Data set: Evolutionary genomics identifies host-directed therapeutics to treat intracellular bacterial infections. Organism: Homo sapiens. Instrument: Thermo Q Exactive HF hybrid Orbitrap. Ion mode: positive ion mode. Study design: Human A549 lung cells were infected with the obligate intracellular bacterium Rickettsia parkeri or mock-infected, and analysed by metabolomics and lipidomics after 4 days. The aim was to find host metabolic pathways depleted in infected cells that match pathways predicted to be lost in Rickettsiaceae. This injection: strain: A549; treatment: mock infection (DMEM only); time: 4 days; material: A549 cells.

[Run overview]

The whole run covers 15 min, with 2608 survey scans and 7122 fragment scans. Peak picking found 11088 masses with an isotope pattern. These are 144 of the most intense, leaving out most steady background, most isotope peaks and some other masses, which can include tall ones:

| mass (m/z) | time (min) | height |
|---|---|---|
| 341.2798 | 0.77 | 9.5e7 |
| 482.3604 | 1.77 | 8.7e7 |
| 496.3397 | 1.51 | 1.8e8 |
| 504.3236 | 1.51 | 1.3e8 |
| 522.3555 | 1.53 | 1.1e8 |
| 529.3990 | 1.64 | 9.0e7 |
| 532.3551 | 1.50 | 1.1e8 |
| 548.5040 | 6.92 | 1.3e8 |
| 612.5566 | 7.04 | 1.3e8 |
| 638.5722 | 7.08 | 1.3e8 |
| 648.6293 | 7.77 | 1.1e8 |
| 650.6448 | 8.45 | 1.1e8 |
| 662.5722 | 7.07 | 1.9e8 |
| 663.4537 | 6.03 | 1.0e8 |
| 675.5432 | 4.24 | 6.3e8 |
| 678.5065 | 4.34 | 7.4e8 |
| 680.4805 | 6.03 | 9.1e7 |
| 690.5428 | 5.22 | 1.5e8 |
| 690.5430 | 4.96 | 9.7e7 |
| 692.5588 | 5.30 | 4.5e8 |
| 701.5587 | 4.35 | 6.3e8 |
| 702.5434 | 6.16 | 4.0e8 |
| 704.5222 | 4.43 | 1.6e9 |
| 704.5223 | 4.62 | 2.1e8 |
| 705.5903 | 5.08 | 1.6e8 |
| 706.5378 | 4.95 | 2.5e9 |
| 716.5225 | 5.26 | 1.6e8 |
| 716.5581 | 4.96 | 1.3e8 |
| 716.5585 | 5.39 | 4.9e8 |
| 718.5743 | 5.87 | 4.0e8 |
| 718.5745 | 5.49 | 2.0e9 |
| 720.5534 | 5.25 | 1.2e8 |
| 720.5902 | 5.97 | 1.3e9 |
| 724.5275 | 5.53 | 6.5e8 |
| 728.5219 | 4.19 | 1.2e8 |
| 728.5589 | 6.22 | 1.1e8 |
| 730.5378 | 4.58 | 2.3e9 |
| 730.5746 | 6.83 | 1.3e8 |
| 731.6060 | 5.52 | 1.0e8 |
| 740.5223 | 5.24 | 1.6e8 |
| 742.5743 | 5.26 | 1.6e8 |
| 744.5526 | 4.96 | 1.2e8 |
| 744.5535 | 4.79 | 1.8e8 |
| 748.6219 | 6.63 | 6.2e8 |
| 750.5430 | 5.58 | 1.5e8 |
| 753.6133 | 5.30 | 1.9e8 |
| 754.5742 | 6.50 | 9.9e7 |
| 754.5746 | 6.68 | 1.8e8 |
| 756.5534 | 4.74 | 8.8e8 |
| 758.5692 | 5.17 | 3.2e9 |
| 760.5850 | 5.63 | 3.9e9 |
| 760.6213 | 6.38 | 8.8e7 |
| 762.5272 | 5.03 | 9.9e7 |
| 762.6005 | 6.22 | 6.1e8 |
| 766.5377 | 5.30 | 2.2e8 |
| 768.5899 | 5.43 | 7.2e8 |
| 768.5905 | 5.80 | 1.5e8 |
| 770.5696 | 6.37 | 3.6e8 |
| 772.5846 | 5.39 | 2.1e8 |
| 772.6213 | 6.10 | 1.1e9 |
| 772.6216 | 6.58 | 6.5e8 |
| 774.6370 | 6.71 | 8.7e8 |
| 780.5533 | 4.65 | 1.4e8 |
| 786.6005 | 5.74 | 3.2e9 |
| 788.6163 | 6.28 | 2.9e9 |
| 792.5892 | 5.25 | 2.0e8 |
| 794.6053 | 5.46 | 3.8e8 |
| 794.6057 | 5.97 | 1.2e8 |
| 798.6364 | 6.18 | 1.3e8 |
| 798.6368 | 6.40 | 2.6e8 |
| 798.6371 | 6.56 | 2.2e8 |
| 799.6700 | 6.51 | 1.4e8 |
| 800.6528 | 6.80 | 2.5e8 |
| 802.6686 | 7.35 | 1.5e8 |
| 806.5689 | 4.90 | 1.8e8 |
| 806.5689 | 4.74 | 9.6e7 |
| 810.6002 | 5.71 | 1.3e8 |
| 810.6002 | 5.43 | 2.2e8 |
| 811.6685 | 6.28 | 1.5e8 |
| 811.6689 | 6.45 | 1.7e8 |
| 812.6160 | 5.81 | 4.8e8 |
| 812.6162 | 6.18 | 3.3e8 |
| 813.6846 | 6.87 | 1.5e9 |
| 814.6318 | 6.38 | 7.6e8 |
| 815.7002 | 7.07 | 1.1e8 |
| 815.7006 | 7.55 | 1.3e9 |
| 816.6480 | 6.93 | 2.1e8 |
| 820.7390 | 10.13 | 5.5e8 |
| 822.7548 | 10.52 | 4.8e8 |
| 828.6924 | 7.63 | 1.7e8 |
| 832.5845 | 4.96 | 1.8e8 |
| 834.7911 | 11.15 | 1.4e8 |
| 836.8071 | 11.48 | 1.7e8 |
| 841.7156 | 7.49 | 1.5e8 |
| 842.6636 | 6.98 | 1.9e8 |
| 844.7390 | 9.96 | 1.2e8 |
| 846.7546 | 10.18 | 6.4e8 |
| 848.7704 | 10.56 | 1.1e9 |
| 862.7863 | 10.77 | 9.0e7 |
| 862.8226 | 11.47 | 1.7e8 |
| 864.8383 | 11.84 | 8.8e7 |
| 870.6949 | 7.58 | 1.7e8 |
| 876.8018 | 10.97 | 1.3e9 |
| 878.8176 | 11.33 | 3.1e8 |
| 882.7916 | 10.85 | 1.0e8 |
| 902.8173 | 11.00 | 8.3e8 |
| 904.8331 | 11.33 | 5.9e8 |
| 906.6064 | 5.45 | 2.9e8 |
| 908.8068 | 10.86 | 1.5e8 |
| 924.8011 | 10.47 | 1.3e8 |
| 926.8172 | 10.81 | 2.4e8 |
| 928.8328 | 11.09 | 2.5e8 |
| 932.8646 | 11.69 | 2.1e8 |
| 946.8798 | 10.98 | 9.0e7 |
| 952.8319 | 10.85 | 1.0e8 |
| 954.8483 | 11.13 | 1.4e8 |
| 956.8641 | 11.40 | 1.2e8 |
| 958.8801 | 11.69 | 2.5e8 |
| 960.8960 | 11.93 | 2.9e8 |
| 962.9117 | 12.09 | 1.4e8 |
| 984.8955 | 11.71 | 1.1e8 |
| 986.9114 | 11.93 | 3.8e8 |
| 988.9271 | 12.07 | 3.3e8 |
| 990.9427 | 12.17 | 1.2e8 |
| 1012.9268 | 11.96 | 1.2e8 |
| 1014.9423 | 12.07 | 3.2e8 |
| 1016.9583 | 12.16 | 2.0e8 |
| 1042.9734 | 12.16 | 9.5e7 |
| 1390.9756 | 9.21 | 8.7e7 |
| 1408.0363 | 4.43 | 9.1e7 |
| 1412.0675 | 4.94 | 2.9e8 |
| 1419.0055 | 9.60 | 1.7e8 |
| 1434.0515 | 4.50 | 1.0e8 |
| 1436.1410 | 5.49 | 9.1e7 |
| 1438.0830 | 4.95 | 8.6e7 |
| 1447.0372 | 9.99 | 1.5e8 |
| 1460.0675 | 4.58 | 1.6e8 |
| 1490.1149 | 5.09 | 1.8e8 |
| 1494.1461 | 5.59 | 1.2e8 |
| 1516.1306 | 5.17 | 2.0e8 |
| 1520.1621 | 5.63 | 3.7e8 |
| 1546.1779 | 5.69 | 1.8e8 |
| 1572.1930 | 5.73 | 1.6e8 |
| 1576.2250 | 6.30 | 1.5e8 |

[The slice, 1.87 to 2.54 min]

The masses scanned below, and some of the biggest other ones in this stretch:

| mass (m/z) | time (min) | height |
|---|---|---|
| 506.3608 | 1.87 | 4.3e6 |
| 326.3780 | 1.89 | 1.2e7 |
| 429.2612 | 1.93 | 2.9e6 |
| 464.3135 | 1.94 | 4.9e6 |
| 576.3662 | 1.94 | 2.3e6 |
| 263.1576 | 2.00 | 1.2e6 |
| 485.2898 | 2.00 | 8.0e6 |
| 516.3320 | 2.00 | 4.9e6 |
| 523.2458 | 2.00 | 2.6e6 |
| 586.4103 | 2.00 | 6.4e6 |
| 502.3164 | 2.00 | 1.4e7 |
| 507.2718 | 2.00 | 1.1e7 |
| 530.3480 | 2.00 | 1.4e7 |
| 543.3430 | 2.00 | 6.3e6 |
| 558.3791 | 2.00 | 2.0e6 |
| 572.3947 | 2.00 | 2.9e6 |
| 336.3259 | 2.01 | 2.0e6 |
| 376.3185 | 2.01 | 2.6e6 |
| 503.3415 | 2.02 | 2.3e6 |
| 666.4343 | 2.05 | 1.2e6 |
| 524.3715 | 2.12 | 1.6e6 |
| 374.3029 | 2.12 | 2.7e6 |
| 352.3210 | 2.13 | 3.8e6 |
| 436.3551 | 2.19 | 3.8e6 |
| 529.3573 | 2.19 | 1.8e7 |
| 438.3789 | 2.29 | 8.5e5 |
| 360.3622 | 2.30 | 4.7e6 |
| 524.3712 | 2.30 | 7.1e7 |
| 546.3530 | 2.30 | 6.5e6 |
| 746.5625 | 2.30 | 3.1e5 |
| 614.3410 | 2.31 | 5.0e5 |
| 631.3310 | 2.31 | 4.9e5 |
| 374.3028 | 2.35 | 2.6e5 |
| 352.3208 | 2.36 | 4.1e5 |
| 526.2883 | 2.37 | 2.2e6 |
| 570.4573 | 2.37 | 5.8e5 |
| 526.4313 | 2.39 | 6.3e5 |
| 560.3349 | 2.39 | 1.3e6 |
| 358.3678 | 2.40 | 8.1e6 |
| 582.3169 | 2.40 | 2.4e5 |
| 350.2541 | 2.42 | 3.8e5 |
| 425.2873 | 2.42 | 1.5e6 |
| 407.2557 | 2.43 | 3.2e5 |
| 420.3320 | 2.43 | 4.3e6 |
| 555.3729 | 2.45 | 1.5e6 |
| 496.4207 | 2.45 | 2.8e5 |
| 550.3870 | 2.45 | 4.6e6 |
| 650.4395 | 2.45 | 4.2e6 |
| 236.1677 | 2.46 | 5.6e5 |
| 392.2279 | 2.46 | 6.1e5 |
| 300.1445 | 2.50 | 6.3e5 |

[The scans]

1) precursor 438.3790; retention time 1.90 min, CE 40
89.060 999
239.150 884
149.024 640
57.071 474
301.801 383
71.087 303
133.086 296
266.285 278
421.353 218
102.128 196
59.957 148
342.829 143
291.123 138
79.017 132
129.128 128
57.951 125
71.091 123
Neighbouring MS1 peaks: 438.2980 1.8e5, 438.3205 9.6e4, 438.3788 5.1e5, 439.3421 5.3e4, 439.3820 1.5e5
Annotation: Assigned product ions: 239.150 C10H23O6+, 71.087 C5H11+, 57.071 C4H9+. C23H52NO6+; most likely C23H48O6 as [M+NH4]+. No structure assigned. (p = 0.97).
Candidates for C23H48O6 [M+NH4]+, with the chance of each:
  2-[2-[2-[2-(2-tridecoxyethoxy)ethoxy]ethoxy]ethoxy]ethanol, CCCCCCCCCCCCCOCCOCCOCCOCCOCCO, p=0.43
  something else, p=0.57

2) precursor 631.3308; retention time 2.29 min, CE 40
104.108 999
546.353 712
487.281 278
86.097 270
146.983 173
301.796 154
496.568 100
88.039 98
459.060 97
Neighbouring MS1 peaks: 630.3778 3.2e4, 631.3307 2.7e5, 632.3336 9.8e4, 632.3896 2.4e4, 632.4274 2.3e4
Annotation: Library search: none. No formula scored well. By mass alone: 104.108 C5H14NO+, 86.097 C5H12N+.

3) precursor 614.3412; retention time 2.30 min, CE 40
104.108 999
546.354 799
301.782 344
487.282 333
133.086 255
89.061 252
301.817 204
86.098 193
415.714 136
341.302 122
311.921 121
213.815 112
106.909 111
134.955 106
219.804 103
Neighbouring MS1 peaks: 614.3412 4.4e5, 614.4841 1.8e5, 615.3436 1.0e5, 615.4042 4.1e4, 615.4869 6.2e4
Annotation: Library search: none. No formula scored well. By mass alone: 133.086 C6H13O3+, 104.108 C5H14NO+, 89.061 C4H9O2+.

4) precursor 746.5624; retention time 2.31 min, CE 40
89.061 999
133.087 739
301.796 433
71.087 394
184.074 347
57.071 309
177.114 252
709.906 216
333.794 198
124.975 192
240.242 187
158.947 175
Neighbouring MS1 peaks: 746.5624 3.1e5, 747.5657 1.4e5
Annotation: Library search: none. No formula scored well. By mass alone: 133.087 C6H13O3+, 89.061 C4H9O2+.

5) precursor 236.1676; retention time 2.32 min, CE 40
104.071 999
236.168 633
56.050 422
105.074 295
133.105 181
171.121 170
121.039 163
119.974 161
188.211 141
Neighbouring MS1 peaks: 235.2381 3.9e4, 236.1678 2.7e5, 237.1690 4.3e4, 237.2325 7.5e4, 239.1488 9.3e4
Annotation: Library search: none. Ranked ion formulas (unconfirmed): C11H26NO2S+ 0.68. Under C11H26NO2S+: fragment formulas: 171.121 C10H19S+, 133.105 C7H17S+, 104.071 C4H10NO2+, 56.050 C3H6N+.

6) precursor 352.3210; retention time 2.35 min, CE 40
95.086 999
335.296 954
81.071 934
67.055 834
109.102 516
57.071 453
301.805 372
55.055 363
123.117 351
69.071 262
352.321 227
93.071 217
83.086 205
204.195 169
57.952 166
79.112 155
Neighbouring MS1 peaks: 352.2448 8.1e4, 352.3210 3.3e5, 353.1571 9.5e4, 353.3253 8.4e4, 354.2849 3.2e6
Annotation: C22H42NO2+; most likely C22H38O2 as [M+NH4]+. No structure assigned. (p = 0.87)

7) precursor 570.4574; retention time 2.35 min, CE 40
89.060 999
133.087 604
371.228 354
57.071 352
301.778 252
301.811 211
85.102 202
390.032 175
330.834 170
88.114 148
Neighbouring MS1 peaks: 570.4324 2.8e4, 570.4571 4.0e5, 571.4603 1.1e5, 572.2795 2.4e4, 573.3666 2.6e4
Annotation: Fragment formulas: 133.087 C6H13O3+, 89.060 C4H9O2+, 57.071 C4H9+. [M+NH4]+ of C29H60O9; a weak lead is CCCCCCCCCCCCCOCCOCCOCCOCCOCCOCCOCCOCCO or something close to it. (p = 0.52).
Candidates for C29H60O9 [M+NH4]+, with the chance of each:
  CCCCCCCCCCCCCOCCOCCOCCOCCOCCOCCOCCOCCO, p=0.31
  CC(C)CCCCCCCCCCOCCOCCOCCOCCOCCOCCOCCOCCO, p=0.05
  CCCCCCCCCCCC(C)OCCOCCOCCOCCOCCOCCOCCOCCO, p=0.04
  something else, p=0.60

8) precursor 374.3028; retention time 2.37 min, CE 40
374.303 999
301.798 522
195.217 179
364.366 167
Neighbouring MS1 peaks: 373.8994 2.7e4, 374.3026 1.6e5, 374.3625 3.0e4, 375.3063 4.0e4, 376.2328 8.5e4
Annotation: Ion formula C22H41NNaO2+; adduct and structure open. Another ion of the same compound would help confirm this.

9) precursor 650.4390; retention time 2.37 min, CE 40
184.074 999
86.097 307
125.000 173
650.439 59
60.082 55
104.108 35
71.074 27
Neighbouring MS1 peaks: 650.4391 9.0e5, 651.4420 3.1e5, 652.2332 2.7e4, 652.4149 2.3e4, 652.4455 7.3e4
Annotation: Fragments: 184.074 C5H15NO4P+, 125.000 C2H6O4P+, 86.097 C5H12N+. Probably PC 25:1;O, C33H65NO9P, as [M]+. (p = 0.70)

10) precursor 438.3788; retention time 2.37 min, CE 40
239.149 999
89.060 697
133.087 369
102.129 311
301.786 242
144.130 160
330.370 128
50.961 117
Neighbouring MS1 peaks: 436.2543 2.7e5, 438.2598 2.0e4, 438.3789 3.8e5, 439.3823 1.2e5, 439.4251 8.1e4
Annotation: Tentative composition C23H52NO6+. A better scan would help confirm this.

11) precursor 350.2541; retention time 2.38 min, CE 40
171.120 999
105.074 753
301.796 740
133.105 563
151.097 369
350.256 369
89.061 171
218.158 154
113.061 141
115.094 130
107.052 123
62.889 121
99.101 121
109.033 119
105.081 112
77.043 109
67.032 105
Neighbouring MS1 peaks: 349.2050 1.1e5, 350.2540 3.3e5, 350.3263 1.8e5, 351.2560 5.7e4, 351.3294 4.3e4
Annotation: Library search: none. No formula scored well. By mass alone: 113.061 C6H9O2+, 89.061 C4H9O2+.

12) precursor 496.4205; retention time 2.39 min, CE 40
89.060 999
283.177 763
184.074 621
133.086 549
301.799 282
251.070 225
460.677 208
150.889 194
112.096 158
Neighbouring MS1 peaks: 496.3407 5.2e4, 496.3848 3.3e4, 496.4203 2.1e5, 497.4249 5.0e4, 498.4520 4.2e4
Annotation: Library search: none. No formula scored well. By mass alone: 133.086 C6H13O3+, 89.060 C4H9O2+.

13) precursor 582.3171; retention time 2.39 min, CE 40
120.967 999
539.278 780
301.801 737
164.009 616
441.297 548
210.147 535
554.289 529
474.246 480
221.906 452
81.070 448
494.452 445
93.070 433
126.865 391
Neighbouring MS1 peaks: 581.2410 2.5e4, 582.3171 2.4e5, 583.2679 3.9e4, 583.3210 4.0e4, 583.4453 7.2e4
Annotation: Tentative composition C28H50NNaO8P+.

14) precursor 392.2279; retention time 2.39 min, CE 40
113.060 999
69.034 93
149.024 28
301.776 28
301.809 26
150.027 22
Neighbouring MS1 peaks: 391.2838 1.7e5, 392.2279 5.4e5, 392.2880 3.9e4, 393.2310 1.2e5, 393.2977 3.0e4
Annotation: [M+NH4]+ of C18H30O8; a weak lead is C=C(C)C(=O)OCCOCCOCCOCCOCCOC(=O)C(=C)C or something close to it. (p = 0.52).
Candidates for C18H30O8 [M+NH4]+, with the chance of each:
  C=C(C)C(=O)OCCOCCOCCOCCOCCOC(=O)C(=C)C, p=0.37
  something else, p=0.63

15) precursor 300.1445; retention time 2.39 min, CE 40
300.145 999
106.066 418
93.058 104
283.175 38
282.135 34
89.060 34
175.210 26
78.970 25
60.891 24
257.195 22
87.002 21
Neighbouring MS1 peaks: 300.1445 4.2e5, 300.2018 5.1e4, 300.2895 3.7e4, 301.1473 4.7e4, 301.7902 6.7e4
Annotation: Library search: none. Ranked ion formulas (unconfirmed): C14H22NO6+ 0.89. If right, neutral C14H21NO6, [M+H]+. Under C14H22NO6+: assigned ions: 282.135 C14H20NO5+, 106.066 C7H8N+.

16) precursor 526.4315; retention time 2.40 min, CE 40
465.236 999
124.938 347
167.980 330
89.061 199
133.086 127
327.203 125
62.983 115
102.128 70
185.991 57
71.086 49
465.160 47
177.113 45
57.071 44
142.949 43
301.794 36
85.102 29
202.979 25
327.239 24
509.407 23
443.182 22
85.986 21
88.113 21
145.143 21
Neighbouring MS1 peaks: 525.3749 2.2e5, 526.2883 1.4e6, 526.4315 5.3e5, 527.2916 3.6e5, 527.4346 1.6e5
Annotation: Ion formula C27H60NO8+; adduct and structure open. A better scan would help confirm this. Some main peaks are unassigned, so the spectrum may be mixed. The spectrum may be mixed.

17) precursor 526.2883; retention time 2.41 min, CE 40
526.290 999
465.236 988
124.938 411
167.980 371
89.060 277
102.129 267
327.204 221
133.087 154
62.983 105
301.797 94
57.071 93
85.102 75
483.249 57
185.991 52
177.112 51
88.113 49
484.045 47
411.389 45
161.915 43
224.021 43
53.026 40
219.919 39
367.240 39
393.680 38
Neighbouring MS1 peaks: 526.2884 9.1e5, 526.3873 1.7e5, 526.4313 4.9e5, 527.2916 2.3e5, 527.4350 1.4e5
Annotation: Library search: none. No formula scored well. By mass alone: 133.087 C6H13O3+, 102.129 C6H16N+, 89.060 C4H9O2+, 85.102 C6H13+.

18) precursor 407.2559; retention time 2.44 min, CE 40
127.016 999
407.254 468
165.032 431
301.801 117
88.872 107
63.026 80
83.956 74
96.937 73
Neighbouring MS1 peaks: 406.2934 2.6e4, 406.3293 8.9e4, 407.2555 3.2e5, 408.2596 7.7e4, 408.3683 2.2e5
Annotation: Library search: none. Ranked ion formulas (unconfirmed): C20H40O6P+ 0.45.

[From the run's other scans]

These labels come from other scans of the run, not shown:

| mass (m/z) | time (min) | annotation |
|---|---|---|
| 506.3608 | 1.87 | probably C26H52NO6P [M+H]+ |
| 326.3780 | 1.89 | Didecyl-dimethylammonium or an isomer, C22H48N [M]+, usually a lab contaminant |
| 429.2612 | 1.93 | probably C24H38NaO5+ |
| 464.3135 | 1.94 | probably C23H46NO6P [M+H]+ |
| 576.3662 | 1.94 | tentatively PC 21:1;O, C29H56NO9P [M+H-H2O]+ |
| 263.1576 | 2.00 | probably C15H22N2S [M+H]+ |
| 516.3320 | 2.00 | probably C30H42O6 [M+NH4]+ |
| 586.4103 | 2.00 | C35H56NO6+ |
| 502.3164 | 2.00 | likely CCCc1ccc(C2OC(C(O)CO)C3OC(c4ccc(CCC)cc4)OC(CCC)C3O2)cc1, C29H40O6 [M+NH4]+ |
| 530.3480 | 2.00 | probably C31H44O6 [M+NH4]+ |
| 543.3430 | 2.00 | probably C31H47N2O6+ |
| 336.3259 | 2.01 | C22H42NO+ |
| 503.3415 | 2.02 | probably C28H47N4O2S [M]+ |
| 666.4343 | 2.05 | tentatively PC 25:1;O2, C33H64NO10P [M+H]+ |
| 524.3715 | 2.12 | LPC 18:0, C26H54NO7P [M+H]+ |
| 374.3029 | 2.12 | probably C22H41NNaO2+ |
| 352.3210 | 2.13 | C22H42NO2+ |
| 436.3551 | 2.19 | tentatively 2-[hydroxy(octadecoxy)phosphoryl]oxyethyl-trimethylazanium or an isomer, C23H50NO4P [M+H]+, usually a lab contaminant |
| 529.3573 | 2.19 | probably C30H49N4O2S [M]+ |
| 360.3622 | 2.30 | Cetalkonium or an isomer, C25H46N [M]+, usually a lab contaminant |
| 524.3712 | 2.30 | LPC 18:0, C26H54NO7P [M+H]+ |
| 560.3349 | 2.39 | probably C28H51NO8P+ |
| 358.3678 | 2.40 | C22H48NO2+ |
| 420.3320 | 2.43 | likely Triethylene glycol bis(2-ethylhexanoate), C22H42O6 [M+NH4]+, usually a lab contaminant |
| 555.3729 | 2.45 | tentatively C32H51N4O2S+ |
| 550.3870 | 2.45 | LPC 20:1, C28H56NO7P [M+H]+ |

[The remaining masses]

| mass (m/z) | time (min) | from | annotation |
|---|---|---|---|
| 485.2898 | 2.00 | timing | probably [M+H]+ of the molecule that gives 502.3164 (C29H40O6) |
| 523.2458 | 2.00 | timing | probably [M+K]+ of the molecule that gives 502.3164 (C29H40O6) |
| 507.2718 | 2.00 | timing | probably [M+Na]+ of the molecule that gives 502.3164 (C29H40O6) |
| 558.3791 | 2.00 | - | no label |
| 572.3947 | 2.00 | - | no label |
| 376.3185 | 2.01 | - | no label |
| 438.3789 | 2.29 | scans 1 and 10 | probably C23H48O6 [M+NH4]+ |
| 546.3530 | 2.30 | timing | probably [M+Na]+ of the molecule that gives 524.3712 (LPC 18:0) |
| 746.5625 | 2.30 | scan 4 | no label |
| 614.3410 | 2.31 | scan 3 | no label |
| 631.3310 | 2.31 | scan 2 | no label |
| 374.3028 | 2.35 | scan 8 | probably C22H41NNaO2+ |
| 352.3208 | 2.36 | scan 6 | probably C22H38O2 [M+NH4]+ |
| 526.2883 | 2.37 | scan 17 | no label |
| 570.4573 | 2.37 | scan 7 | tentatively CCCCCCCCCCCCCOCCOCCOCCOCCOCCOCCOCCOCCO or an isomer, C29H60O9 [M+NH4]+, usually a lab contaminant |
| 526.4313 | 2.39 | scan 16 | probably C27H60NO8+ (the spectrum may be mixed) |
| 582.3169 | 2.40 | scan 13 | tentatively C28H50NNaO8P+ |
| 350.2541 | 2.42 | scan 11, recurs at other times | no label (perhaps background, or a peak's tail) |
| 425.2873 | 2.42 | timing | probably [M+Na]+ of the molecule that gives 420.3320 (likely Triethylene glycol bis(2-ethylhexanoate)), usually a lab contaminant |
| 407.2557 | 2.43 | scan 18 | no label |
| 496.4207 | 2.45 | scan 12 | no label |
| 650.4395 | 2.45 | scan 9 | likely PC 25:1;O, C33H65NO9P [M]+ |
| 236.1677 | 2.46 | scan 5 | no label |
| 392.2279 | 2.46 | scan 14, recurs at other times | tentatively C=C(C)C(=O)OCCOCCOCCOCCOCCOC(=O)C(=C)C or an isomer, C18H30O8 [M+NH4]+, usually a lab contaminant (perhaps background, or a peak's tail) |
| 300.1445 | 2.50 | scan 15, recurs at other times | no label (perhaps background, or a peak's tail) |

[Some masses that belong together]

- At 2.00 min, 4 masses probably come from one molecule, likely CCCc1ccc(C2OC(C(O)CO)C3OC(c4ccc(CCC)cc4)OC(CCC)C3O2)cc1 (C29H40O6): 502.3164 [M+NH4]+, 485.2898 [M+H]+, 507.2718 [M+Na]+ and 523.2458 [M+K]+.
- At 2.30 min, 2 masses probably come from one molecule, LPC 18:0 (C26H54NO7P): 524.3712 [M+H]+ and 546.3530 [M+Na]+.
- At 2.43 min, 2 masses probably come from one molecule, likely Triethylene glycol bis(2-ethylhexanoate) (C22H42O6), usually a lab contaminant: 420.3320 [M+NH4]+ and 425.2873 [M+Na]+.